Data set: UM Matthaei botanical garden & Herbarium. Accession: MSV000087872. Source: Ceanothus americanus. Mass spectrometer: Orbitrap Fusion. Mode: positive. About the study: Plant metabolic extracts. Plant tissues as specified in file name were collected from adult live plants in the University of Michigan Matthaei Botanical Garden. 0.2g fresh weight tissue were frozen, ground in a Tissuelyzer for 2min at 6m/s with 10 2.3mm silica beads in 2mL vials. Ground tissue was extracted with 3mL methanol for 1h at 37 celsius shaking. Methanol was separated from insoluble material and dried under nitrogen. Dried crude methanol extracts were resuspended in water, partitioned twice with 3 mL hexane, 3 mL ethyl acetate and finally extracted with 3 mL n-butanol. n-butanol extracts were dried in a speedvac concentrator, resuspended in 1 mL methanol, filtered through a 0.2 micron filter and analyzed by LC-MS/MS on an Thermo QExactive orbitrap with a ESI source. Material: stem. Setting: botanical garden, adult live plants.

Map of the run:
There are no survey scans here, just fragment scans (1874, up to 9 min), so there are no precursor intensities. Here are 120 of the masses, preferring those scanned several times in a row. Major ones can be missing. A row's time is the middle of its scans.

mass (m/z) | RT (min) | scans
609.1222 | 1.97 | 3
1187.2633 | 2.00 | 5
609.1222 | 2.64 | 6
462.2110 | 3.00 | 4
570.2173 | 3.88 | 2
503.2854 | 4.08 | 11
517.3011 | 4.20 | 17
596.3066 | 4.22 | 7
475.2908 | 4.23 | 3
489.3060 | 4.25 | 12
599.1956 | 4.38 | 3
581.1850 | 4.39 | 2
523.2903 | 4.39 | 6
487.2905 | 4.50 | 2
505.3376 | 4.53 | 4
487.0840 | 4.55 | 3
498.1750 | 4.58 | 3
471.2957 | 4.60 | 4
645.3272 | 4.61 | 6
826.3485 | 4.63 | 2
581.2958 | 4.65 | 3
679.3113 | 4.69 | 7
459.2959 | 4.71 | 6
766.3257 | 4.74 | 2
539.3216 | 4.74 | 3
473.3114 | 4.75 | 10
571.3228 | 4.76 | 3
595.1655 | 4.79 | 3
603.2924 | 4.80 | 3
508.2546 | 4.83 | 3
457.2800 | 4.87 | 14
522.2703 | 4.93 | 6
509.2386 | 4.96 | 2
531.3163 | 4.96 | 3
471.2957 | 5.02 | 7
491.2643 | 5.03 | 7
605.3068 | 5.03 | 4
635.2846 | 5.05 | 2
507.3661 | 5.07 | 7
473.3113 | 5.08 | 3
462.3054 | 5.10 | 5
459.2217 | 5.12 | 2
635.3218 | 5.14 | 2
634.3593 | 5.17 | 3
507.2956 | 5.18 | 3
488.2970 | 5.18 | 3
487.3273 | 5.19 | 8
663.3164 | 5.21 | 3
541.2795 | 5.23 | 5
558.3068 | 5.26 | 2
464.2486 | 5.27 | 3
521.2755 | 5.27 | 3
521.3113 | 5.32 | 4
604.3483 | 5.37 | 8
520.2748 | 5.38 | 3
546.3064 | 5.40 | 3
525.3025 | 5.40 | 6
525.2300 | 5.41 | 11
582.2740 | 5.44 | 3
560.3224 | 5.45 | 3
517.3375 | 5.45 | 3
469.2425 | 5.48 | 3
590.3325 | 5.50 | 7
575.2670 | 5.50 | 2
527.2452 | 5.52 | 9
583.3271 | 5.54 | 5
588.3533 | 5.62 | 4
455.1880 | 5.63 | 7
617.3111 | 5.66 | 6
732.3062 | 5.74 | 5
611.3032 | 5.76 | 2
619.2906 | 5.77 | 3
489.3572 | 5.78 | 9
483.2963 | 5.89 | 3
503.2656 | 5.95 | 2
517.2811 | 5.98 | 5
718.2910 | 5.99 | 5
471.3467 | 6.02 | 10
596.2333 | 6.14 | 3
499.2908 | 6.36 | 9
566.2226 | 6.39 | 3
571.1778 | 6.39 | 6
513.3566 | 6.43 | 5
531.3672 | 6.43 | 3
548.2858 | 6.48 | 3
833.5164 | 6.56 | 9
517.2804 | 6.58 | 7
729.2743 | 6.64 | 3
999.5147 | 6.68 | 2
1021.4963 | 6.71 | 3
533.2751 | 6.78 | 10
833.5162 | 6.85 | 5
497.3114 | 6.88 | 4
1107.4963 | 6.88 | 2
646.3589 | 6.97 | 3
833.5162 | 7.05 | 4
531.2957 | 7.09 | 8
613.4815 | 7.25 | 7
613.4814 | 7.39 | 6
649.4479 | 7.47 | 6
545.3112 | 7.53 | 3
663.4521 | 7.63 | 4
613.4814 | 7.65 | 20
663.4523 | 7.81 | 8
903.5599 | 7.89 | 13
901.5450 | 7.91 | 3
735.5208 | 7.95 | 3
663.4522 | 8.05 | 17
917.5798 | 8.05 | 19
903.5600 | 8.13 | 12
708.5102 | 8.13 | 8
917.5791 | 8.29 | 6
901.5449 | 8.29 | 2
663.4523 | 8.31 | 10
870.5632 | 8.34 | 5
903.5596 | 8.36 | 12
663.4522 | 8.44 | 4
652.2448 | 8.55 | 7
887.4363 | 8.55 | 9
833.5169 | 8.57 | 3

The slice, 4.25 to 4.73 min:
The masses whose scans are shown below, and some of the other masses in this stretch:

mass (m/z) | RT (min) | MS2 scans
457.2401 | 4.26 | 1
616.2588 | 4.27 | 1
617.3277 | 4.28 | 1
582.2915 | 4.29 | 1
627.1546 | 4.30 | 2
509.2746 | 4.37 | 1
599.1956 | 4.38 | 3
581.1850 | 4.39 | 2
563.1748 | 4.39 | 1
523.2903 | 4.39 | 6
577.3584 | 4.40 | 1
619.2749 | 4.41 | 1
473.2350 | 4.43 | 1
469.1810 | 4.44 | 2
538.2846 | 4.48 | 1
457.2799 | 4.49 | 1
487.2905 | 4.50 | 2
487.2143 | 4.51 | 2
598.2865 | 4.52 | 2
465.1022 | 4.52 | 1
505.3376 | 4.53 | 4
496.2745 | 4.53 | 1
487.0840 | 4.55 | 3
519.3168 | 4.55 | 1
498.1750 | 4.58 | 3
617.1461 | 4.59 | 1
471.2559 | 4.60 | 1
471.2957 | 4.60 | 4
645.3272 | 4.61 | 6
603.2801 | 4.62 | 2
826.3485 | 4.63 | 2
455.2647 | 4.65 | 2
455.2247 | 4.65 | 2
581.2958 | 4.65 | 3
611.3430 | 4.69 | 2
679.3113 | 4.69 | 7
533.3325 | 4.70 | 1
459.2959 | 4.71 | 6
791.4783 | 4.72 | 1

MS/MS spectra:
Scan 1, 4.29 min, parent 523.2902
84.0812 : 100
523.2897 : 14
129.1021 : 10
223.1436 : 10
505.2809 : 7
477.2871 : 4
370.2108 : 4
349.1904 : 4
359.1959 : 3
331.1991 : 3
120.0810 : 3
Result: By mass alone: 84.0812 C5H10N+. Often a marker: 84.0812 (lysine or pipecolate immonium); isomers are possible. Candidate ion formulas, none certain: C29H39N4O5+ 0.14.

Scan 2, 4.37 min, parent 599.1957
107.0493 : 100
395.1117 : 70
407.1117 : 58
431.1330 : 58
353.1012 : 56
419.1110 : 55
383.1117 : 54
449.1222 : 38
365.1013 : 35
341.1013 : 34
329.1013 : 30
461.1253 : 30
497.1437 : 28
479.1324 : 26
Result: [M+H]+ of C27H34O15; best candidate, uncertain: Phloretin + C-Hex, C-Hex, O=C(CCc1ccc(O)cc1)c1c(O)c(C2OC(CO)C(O)C(O)C2O)c(O)c(C2OC(CO)C(O)C(O)C2O)c1O. Class: Linear 1,3-diarylpropanoids.
Chance of each structure for C27H34O15 [M+H]+:
  Phloretin + C-Hex, C-Hex, O=C(CCc1ccc(O)cc1)c1c(O)c(C2OC(CO)C(O)C(O)C2O)c(O)c(C2OC(CO)C(O)C(O)C2O)c1O, p=52%
  O=C(CCc1cc(C2OC(CO)C(O)C(O)C2O)c(O)c(C2OC(CO)C(O)C(O)C2O)c1)c1c(O)cc(O)cc1O, p=3%
  something else, p=45%
Assigned peaks:
  107.0493 = C7H7O+
  329.1013 = C18H17O6+
  341.1013 = C19H17O6+
  419.1110 = C24H19O7+
  431.1330 = C22H23O9+
  449.1222 = C25H21O8+
  479.1324 = C26H23O9+
  497.1437 = C26H25O10+

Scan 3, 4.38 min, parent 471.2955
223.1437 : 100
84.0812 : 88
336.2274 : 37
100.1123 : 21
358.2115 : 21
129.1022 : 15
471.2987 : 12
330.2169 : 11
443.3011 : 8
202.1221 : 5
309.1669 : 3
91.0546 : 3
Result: Tentatively Ceanothine C, CC(C)CC1NC(=O)C(NC(=O)C2CCCN2C)C(C(C)C)Oc2ccc(cc2)C=CNC1=O or a related isomer (C26H38N4O4, [M+H]+).
Chance of each structure for C26H38N4O4 [M+H]+:
  Ceanothine C, CC(C)CC1NC(=O)C(NC(=O)C2CCCN2C)C(C(C)C)Oc2ccc(cc2)C=CNC1=O, p=23%
  CCC(C)C1NC(=O)C(NC(=O)C2CCCN2C)C(C(C)C)Oc2ccc(cc2)C=CNC1=O (in silico), p=7%
  CCCCC1NC(=O)C(NC(=O)C2CCCN2C)C(C(C)C)Oc2ccc(cc2)C=CNC1=O, p=6%
  CCC1(C)Oc2ccc(cc2)C=CNC(=O)C(CC(C)C)NC(=O)C1NC(=O)C1CCCN1C, p=5%
  something else, p=59%
Assigned peaks:
  84.0812 = C5H10N+
  100.1123 = C6H14N+
  129.1022 = C6H13N2O+
  202.1221 = C13H16NO+
  223.1437 = C12H19N2O2+
  330.2169 = C19H28N3O2+
  336.2274 = C18H30N3O3+
  358.2115 = C20H28N3O3+
  443.3011 = C25H39N4O3+
  471.2987 = C26H39N4O4+ (precursor)

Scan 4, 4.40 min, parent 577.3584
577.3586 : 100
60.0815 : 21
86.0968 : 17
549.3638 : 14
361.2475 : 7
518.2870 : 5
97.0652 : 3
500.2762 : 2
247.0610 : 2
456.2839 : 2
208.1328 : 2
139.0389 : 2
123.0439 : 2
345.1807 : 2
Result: Losses from the precursor: CO to 549.3638, C3H9N to 518.2870. By mass alone: 97.0652 C6H9O+, 86.0968 C5H12N+, 60.0815 C3H10N+. Often a marker: 86.0968 (leucine or isoleucine immonium); isomers are possible.

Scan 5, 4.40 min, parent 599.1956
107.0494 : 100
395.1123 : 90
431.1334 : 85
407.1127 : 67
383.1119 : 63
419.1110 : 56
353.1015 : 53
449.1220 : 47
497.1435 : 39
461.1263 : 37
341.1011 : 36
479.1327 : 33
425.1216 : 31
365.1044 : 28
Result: [M+H]+ of C27H34O15; best candidate, uncertain: Phloretin + C-Hex, C-Hex, O=C(CCc1ccc(O)cc1)c1c(O)c(C2OC(CO)C(O)C(O)C2O)c(O)c(C2OC(CO)C(O)C(O)C2O)c1O. Class: Linear 1,3-diarylpropanoids.
Chance of each structure for C27H34O15 [M+H]+:
  Phloretin + C-Hex, C-Hex, O=C(CCc1ccc(O)cc1)c1c(O)c(C2OC(CO)C(O)C(O)C2O)c(O)c(C2OC(CO)C(O)C(O)C2O)c1O, p=52%
  O=C(CCc1cc(C2OC(CO)C(O)C(O)C2O)c(O)c(C2OC(CO)C(O)C(O)C2O)c1)c1c(O)cc(O)cc1O, p=3%
  something else, p=45%
Assigned peaks:
  107.0494 = C7H7O+
  341.1011 = C19H17O6+
  419.1110 = C24H19O7+
  431.1334 = C22H23O9+
  449.1220 = C25H21O8+
  479.1327 = C26H23O9+
  497.1435 = C26H25O10+

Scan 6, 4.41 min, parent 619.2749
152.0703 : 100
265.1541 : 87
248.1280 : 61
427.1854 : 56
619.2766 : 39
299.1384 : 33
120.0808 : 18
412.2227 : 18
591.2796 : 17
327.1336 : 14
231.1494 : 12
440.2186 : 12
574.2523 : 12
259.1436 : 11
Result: Best ion formula, uncertain: C33H39N4O8+. A better scan would help confirm this.
Assigned peaks:
  120.0808 = C8H10N+
  152.0703 = C8H10NO2+
  231.1494 = C14H19N2O+
  248.1280 = C14H18NO3+
  259.1436 = C15H19N2O2+
  265.1541 = C14H21N2O3+
  299.1384 = C17H19N2O3+
  327.1336 = C18H19N2O4+
  412.2227 = C23H30N3O4+
  427.1854 = C23H27N2O6+
  440.2186 = C24H30N3O5+
  574.2523 = C32H36N3O7+
  591.2796 = C32H39N4O7+
  619.2766 = C33H39N4O8+ (precursor)

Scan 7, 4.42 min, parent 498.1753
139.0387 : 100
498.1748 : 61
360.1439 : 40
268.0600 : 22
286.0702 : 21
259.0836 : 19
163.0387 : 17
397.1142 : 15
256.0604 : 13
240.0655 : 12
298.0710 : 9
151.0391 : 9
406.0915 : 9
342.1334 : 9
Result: Ion C26H28NO9+, likely [M+H]+ of C26H27NO9; structure open.
Assigned peaks:
  139.0387 = C7H7O3+
  151.0391 = C8H7O3+
  163.0387 = C9H7O3+
  240.0655 = C14H10NO3+
  256.0604 = C14H10NO4+
  259.0836 = C14H13NO4+•
  268.0600 = C15H10NO4+
  286.0702 = C15H12NO5+
  298.0710 = C16H12NO5+
  342.1334 = C19H20NO5+
  360.1439 = C19H22NO6+
  397.1142 = C21H19NO7+•
  498.1748 = C26H28NO9+ (precursor)

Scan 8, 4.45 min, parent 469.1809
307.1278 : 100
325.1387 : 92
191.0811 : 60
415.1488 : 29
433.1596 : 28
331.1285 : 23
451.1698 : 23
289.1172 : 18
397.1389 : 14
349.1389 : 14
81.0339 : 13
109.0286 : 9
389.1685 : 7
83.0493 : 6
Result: Best ion formula, uncertain: C21H29N2O10+.
Assigned peaks:
  81.0339 = C5H5O+
  83.0493 = C5H7O+
  109.0286 = C6H5O2+
  191.0811 = C10H11N2O2+
  289.1172 = C15H17N2O4+
  307.1278 = C15H19N2O5+
  325.1387 = C15H21N2O6+
  331.1285 = C17H19N2O5+
  349.1389 = C17H21N2O6+
  397.1389 = C21H21N2O6+
  415.1488 = C21H23N2O7+
  433.1596 = C21H25N2O8+
  451.1698 = C21H27N2O9+

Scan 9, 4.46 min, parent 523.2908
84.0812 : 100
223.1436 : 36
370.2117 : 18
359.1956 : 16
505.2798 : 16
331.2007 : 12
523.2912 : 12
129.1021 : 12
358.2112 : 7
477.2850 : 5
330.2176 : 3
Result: Losses from the precursor: H2O to 505.2798. By mass alone: 84.0812 C5H10N+. Often a marker: 84.0812 (lysine or pipecolate immonium); isomers are possible. Candidate ion formulas, none certain: C29H39N4O5+ 0.32.

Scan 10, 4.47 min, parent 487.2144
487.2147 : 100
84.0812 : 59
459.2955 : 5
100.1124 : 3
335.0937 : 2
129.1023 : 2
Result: By mass alone: 100.1124 C6H14N+, 84.0812 C5H10N+. Often a marker: 84.0812 (lysine or pipecolate immonium); isomers are possible. Candidate ion formulas, none certain: C18H35N2O13+ 0.18.

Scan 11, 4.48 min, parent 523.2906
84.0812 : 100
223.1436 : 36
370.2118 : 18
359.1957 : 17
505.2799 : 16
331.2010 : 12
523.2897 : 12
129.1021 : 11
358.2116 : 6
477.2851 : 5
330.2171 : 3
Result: Losses from the precursor: H2O to 505.2799. By mass alone: 84.0812 C5H10N+. Often a marker: 84.0812 (lysine or pipecolate immonium); isomers are possible. Candidate ion formulas, none certain: C29H39N4O5+ 0.44.

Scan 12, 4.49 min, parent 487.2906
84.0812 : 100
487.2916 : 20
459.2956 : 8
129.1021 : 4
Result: By mass alone: 84.0812 C5H10N+. Often a marker: 84.0812 (lysine or pipecolate immonium); isomers are possible. Candidate ion formulas, none certain: C26H39N4O5+ 0.24.

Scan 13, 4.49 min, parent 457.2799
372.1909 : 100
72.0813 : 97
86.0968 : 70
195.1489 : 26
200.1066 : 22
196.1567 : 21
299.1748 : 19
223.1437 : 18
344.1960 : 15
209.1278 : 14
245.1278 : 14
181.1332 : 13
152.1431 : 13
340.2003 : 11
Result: Ion C25H37N4O4+, likely [M+H]+ of C25H36N4O4; structure open. A better scan would help confirm this.
Assigned peaks:
  72.0813 = C4H10N+
  86.0968 = C5H12N+
  152.1431 = C10H18N+
  181.1332 = C10H17N2O+
  195.1489 = C11H19N2O+
  200.1066 = C13H14NO+
  209.1278 = C11H17N2O2+
  223.1437 = C12H19N2O2+
  245.1278 = C14H17N2O2+
  299.1748 = C18H23N2O2+
  344.1960 = C19H26N3O3+
  372.1909 = C20H26N3O4+

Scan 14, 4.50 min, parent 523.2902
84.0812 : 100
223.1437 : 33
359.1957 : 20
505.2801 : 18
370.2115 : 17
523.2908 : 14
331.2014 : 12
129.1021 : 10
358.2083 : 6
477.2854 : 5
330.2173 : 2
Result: Losses from the precursor: H2O to 505.2801. By mass alone: 84.0812 C5H10N+. Often a marker: 84.0812 (lysine or pipecolate immonium); isomers are possible. Candidate ion formulas, none certain: C29H39N4O5+ 0.27.

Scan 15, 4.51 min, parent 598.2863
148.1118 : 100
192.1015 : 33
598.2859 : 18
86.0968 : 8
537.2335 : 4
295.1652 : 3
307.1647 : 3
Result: Best ion formula, uncertain: C29H44NO12+. This ion alone may not settle the call.
Assigned peaks:
  86.0968 = C5H12N+
  148.1118 = C10H14N+
  192.1015 = C11H14NO2+
  537.2335 = C27H37O11+
  598.2859 = C29H44NO12+ (precursor)

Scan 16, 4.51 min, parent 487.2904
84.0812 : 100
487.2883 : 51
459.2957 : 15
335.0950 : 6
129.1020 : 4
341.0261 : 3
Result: Losses from the precursor: CO to 459.2957. By mass alone: 84.0812 C5H10N+. Often a marker: 84.0812 (lysine or pipecolate immonium); isomers are possible.

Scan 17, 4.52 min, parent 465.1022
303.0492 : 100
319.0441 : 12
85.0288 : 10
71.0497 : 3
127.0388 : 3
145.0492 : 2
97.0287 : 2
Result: Hyperoside, C21H20O12, [M+H]+, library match (level 2). SMILES O=c1c(OC2OC(CO)C(O)C(O)C2O)c(-c2ccc(O)c(O)c2)oc2cc(O)cc(O)c12 Ambiguous: Isoquercitroside (O=c1c(OC2OC(C(O)CO)C(O)C2O)c(-c2ccc(O)c(O)c2)oc2cc(O)cc(O)c12) fits too.
Assigned peaks:
  85.0288 = C4H5O2+
  97.0287 = C5H5O2+
  127.0388 = C6H7O3+
  145.0492 = C6H9O4+
  303.0492 = C15H11O7+

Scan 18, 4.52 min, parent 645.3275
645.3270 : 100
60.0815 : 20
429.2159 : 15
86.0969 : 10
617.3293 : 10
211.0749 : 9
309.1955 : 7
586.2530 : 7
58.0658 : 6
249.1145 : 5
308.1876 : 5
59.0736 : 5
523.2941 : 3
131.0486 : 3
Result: Losses from the precursor: C3H9N to 586.2530. By mass alone: 86.0969 C5H12N+, 60.0815 C3H10N+, 58.0658 C3H8N+. Often a marker: 86.0969 (leucine or isoleucine immonium); isomers are possible.

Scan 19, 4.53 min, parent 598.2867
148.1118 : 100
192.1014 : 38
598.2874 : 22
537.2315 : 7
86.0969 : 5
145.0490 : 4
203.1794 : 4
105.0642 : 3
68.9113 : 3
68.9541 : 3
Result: Candidate ion formulas, none certain: C29H44NO12+ 0.57. Top candidate: [M+NH4]+ of C29H40O12. Under C29H44NO12+: assigned product ions: 537.2315 C27H37O11+, 203.1794 C15H23+, 192.1014 C11H14NO2+, 145.0490 C6H9O4+.

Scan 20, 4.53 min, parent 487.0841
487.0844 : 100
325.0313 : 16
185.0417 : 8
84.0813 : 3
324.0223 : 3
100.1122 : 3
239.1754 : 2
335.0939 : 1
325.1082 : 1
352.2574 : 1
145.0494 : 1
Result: Comes out with scan 17, and the two masses fit one molecule, C21H20O12, as [M+H]+ there and [M+Na]+ here. Going by this scan only: Losses from the precursor: C6H10O5 to 325.0313. By mass alone: 100.1122 C6H14N+, 84.0813 C5H10N+. Often a marker: 84.0813 (lysine or pipecolate immonium); isomers are possible. Candidate ion formulas, none certain: C19H23N2O9S2+ 0.09.

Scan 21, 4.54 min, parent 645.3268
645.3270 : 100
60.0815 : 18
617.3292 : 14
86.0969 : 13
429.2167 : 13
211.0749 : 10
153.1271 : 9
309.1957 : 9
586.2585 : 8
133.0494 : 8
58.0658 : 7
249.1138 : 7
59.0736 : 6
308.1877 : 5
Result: By mass alone: 86.0969 C5H12N+, 60.0815 C3H10N+, 58.0658 C3H8N+. Often a marker: 86.0969 (leucine or isoleucine immonium); isomers are possible.

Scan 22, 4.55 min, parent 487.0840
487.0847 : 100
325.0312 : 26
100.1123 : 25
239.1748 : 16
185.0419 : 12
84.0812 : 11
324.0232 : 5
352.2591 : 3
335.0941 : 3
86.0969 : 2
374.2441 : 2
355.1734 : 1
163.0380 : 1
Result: Appears at about the same time as scan 17, and the two masses fit one molecule, C21H20O12, as [M+H]+ there and [M+Na]+ here. From this scan alone: Losses from the precursor: C6H10O5 to 325.0312. By mass alone: 100.1123 C6H14N+, 86.0969 C5H12N+, 84.0812 C5H10N+. Often a marker: 84.0812 (lysine or pipecolate immonium); isomers are possible. Candidate ion formulas, none certain: C19H23N2O9S2+ 0.10.

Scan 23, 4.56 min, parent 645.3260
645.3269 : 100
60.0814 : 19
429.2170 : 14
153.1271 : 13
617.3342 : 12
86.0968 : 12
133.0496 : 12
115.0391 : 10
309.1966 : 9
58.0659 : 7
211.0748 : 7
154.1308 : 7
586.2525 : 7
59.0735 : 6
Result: Losses from the precursor: C3H9N to 586.2525. By mass alone: 115.0391 C5H7O3+, 86.0968 C5H12N+, 60.0814 C3H10N+, 58.0659 C3H8N+. Often a marker: 86.0968 (leucine or isoleucine immonium); isomers are possible.

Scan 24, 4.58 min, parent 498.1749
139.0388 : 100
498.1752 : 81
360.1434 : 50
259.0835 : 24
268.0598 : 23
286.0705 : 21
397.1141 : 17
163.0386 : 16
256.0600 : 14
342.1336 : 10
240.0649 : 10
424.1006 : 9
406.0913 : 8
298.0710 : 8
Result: Ion C26H28NO9+, likely [M+H]+ of C26H27NO9; structure open.
Assigned peaks:
  139.0388 = C7H7O3+
  163.0386 = C9H7O3+
  240.0649 = C14H10NO3+
  256.0600 = C14H10NO4+
  259.0835 = C14H13NO4+•
  268.0598 = C15H10NO4+
  286.0705 = C15H12NO5+
  298.0710 = C16H12NO5+
  342.1336 = C19H20NO5+
  360.1434 = C19H22NO6+
  397.1141 = C21H19NO7+•
  498.1752 = C26H28NO9+ (precursor)

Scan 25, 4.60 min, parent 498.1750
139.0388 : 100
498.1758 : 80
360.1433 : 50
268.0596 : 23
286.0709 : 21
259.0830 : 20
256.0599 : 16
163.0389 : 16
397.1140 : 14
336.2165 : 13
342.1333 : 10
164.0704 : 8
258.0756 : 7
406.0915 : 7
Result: Ion C26H28NO9+, likely [M+H]+ of C26H27NO9; structure open.
Assigned peaks:
  139.0388 = C7H7O3+
  163.0389 = C9H7O3+
  164.0704 = C9H10NO2+
  256.0599 = C14H10NO4+
  258.0756 = C14H12NO4+
  259.0830 = C14H13NO4+•
  268.0596 = C15H10NO4+
  286.0709 = C15H12NO5+
  342.1333 = C19H20NO5+
  360.1433 = C19H22NO6+
  397.1140 = C21H19NO7+•
  498.1758 = C26H28NO9+ (precursor)

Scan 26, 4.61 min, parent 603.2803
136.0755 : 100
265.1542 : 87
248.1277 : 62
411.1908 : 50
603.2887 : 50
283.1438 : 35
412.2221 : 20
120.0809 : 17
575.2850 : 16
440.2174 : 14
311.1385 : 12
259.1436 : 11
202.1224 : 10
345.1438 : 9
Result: Losses from the precursor: CO to 575.2850. By mass alone: 120.0809 C8H10N+. Often a marker: 120.0809 (phenylalanine immonium); isomers are possible. Candidate ion formulas, none certain: C33H39N4O7+ 0.14.

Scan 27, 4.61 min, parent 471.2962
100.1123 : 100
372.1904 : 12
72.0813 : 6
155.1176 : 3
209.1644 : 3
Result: By mass alone: 100.1123 C6H14N+, 72.0813 C4H10N+. Candidate ion formulas, none certain: C26H39N4O4+ 0.20.

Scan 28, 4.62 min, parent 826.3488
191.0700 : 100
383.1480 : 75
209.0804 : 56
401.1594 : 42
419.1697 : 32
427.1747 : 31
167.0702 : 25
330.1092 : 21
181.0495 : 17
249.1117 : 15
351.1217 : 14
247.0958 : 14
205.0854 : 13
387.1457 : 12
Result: Ion C39H56NO18+, likely [M+NH4]+ of C39H52O18; structure open.
Assigned peaks:
  167.0702 = C9H11O3+
  181.0495 = C9H9O4+
  191.0700 = C11H11O3+
  205.0854 = C12H13O3+
  209.0804 = C11H13O4+
  247.0958 = C14H15O4+
  249.1117 = C14H17O4+
  330.1092 = C18H18O6+•
  351.1217 = C21H19O5+
  383.1480 = C22H23O6+
  387.1457 = C21H23O7+
  401.1594 = C22H25O7+
  419.1697 = C22H27O8+
  427.1747 = C24H27O7+

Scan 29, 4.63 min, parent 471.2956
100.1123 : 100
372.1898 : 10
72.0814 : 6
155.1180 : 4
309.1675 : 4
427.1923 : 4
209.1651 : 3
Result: By mass alone: 100.1123 C6H14N+, 72.0814 C4H10N+.

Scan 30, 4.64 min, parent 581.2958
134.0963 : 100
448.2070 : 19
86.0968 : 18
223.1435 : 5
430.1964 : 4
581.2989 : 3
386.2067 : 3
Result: By mass alone: 134.0963 C9H12N+, 86.0968 C5H12N+. Often a marker: 86.0968 (leucine or isoleucine immonium); isomers are possible.

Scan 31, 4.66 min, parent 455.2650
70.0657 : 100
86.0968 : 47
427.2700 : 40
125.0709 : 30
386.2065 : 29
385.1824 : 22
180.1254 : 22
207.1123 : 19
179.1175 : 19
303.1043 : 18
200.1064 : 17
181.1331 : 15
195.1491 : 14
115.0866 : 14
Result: Ion C25H35N4O4+, likely [M+H]+ of C25H34N4O4; structure open. Class: Carboxylic acids and derivatives.
Assigned peaks:
  70.0657 = C4H8N+
  86.0968 = C5H12N+
  115.0866 = C5H11N2O+
  125.0709 = C6H9N2O+
  179.1175 = C10H15N2O+
  180.1254 = C10H16N2O+•
  181.1331 = C10H17N2O+
  195.1491 = C11H19N2O+
  200.1064 = C13H14NO+
  207.1123 = C11H15N2O2+
  386.2065 = C21H28N3O4+
  427.2700 = C24H35N4O3+

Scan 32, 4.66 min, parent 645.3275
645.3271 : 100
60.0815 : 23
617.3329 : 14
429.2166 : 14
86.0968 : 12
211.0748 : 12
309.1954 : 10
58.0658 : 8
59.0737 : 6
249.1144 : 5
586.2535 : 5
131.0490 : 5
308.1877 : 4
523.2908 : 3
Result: Losses from the precursor: CO to 617.3329, C3H9N to 586.2535. By mass alone: 86.0968 C5H12N+, 60.0815 C3H10N+, 58.0658 C3H8N+. Often a marker: 86.0968 (leucine or isoleucine immonium); isomers are possible.

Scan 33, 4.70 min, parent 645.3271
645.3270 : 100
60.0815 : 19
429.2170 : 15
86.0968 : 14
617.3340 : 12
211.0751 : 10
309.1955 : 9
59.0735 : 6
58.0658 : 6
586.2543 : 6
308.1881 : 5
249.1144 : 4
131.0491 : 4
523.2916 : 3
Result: Losses from the precursor: CO to 617.3340, C3H9N to 586.2543. By mass alone: 86.0968 C5H12N+, 60.0815 C3H10N+, 58.0658 C3H8N+. Often a marker: 86.0968 (leucine or isoleucine immonium); isomers are possible.

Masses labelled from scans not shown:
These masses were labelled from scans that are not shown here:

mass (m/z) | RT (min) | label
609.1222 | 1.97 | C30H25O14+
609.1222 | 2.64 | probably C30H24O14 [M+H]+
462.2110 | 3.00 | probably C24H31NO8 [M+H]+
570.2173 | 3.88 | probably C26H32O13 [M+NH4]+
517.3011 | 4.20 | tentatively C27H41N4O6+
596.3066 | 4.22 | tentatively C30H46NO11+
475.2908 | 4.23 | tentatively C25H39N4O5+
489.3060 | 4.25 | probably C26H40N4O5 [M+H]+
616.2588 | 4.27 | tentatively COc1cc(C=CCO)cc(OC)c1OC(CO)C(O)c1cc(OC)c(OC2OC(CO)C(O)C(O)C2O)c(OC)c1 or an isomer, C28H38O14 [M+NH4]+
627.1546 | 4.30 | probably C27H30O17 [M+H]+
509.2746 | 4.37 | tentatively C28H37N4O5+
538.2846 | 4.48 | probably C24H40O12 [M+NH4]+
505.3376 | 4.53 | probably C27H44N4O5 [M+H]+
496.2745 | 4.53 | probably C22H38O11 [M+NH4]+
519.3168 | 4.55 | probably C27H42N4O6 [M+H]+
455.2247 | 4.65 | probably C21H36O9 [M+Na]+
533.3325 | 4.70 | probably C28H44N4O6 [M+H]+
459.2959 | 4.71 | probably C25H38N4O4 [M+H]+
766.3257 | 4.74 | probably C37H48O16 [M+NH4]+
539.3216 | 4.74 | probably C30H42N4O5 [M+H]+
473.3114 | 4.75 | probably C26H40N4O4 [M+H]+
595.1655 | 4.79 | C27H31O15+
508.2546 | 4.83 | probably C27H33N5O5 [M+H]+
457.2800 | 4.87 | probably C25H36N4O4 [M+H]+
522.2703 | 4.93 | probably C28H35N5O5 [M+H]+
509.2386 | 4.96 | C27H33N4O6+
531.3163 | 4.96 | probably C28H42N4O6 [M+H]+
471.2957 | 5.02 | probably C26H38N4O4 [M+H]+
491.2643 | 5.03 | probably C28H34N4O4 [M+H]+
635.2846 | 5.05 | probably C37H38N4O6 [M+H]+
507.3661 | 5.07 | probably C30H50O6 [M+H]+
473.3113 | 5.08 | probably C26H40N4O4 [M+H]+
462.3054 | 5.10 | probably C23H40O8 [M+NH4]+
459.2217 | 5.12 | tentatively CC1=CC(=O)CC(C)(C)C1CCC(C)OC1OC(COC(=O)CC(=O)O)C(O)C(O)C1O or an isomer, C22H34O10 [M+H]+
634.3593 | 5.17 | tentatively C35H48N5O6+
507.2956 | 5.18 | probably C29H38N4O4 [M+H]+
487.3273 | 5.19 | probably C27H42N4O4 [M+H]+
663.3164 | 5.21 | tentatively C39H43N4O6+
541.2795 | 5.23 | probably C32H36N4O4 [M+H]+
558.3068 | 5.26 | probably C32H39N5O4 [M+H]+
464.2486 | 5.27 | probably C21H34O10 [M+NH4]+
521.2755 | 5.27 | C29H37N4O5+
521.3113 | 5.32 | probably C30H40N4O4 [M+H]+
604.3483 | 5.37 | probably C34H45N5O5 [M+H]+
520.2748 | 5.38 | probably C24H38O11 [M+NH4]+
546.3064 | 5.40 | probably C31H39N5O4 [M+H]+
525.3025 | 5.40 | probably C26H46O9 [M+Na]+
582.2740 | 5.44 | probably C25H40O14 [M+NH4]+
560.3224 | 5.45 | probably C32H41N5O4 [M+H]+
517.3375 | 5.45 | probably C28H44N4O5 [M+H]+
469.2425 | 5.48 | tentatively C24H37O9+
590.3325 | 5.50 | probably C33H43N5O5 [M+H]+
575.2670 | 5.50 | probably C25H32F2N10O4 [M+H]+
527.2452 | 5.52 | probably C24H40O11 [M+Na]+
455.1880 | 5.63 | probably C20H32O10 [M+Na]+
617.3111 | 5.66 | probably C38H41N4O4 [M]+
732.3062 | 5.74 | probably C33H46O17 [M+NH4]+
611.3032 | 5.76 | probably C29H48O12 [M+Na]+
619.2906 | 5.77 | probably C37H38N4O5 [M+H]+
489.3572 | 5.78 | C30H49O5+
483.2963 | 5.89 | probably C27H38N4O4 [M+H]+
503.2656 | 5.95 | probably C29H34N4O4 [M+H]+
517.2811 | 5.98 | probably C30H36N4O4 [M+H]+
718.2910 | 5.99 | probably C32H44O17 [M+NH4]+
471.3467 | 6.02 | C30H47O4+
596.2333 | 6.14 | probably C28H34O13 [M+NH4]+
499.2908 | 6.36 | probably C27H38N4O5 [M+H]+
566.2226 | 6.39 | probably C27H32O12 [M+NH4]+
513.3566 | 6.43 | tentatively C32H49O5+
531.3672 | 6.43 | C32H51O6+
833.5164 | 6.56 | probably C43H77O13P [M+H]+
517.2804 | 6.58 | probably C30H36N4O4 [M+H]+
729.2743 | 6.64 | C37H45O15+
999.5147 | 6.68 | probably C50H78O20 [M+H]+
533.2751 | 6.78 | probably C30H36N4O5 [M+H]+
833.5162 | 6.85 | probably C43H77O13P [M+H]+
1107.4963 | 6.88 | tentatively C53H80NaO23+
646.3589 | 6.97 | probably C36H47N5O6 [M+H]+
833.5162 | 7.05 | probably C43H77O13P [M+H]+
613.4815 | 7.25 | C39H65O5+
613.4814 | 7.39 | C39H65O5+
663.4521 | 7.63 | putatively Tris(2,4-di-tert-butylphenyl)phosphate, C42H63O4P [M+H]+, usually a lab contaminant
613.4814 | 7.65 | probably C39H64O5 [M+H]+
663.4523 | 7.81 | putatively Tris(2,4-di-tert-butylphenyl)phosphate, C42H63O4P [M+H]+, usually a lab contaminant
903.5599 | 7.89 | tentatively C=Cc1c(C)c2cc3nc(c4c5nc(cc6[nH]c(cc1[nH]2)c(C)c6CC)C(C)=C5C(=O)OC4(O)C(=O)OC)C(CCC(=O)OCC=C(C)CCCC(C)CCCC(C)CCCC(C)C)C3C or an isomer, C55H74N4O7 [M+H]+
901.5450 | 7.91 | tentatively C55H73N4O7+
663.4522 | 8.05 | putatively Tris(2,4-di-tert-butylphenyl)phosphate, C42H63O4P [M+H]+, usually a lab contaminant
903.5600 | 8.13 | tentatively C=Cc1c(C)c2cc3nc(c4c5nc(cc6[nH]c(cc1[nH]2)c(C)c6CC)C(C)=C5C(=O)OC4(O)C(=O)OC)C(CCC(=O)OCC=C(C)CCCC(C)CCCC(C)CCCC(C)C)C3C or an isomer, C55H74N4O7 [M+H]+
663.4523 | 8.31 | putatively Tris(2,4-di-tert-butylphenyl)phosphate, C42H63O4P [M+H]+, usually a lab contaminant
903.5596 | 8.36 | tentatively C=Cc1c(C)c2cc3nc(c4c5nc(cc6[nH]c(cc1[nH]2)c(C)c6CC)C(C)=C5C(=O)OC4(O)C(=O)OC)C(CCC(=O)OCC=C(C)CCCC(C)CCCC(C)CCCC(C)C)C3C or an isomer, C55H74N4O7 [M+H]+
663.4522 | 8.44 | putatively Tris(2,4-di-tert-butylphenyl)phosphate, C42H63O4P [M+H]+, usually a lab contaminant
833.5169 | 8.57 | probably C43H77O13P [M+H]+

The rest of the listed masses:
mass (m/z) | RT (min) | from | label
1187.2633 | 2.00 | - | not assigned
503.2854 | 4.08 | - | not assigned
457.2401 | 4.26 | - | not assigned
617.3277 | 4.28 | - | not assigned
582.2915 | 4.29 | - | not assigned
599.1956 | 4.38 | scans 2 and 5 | tentatively Phloretin + C-Hex, C-Hex, C27H34O15 [M+H]+
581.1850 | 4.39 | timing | probably [M+H-H2O]+ of the molecule that gives 599.1956 (tentatively Phloretin + C-Hex, C-Hex)
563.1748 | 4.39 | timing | probably [M+H-2H2O]+ of the molecule that gives 599.1956 (tentatively Phloretin + C-Hex, C-Hex)
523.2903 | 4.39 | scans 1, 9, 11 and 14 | not assigned
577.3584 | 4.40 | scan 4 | not assigned
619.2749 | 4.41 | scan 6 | tentatively C33H39N4O8+
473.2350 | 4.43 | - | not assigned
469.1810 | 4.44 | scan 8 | tentatively C21H29N2O10+
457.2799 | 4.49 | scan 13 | probably C25H36N4O4 [M+H]+
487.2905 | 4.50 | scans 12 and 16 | not assigned
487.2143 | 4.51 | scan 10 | not assigned
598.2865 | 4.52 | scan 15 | tentatively C29H44NO12+
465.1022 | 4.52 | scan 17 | putatively Hyperoside or an isomer, C21H20O12 [M+H]+
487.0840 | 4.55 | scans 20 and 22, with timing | probably [M+Na]+ of the molecule that gives 465.1022 (putatively Hyperoside or an isomer)
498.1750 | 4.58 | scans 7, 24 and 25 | probably C26H27NO9 [M+H]+
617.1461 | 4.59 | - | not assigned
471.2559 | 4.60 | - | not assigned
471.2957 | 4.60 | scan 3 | tentatively Ceanothine C or an isomer, C26H38N4O4 [M+H]+
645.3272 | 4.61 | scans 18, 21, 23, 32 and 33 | not assigned
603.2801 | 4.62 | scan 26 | not assigned
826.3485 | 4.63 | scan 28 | probably C39H52O18 [M+NH4]+
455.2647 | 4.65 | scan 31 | probably C25H34N4O4 [M+H]+
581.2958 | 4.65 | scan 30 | not assigned
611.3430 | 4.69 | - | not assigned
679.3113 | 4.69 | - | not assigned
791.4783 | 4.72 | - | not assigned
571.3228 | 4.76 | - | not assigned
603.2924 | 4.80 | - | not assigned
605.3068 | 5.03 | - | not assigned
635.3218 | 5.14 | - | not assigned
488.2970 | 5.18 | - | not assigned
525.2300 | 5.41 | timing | probably [M+Na]+ of the molecule that gives 520.2748 (C24H38O11)
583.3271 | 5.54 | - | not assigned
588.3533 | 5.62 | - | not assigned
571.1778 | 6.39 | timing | probably [M+Na]+ of the molecule that gives 566.2226 (C27H32O12)
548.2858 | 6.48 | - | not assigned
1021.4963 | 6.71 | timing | probably [M+Na]+ of the molecule that gives 999.5147 (C50H78O20)
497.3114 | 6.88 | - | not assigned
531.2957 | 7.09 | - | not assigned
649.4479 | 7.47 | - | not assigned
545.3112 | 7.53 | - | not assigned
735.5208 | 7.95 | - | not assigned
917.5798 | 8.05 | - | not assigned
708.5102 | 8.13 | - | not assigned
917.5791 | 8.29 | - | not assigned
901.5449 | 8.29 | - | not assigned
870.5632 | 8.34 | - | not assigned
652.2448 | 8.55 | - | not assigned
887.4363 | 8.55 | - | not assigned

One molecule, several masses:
- At 4.38 min, 3 masses probably come from one molecule, tentatively Phloretin + C-Hex, C-Hex (C27H34O15): 599.1956 [M+H]+, 581.1850 [M+H-H2O]+ and 563.1748 [M+H-2H2O]+.
- At 4.52 min, 2 masses probably come from one molecule, putatively Hyperoside or an isomer (C21H20O12): 465.1022 [M+H]+ and 487.0840 [M+Na]+.
- At 5.38 min, 2 masses probably come from one molecule, C24H38O11: 520.2748 [M+NH4]+ and 525.2300 [M+Na]+.
- At 6.39 min, 2 masses probably come from one molecule, C27H32O12: 566.2226 [M+NH4]+ and 571.1778 [M+Na]+.
- At 6.68 min, 2 masses probably come from one molecule, C50H78O20: 999.5147 [M+H]+ and 1021.4963 [M+Na]+.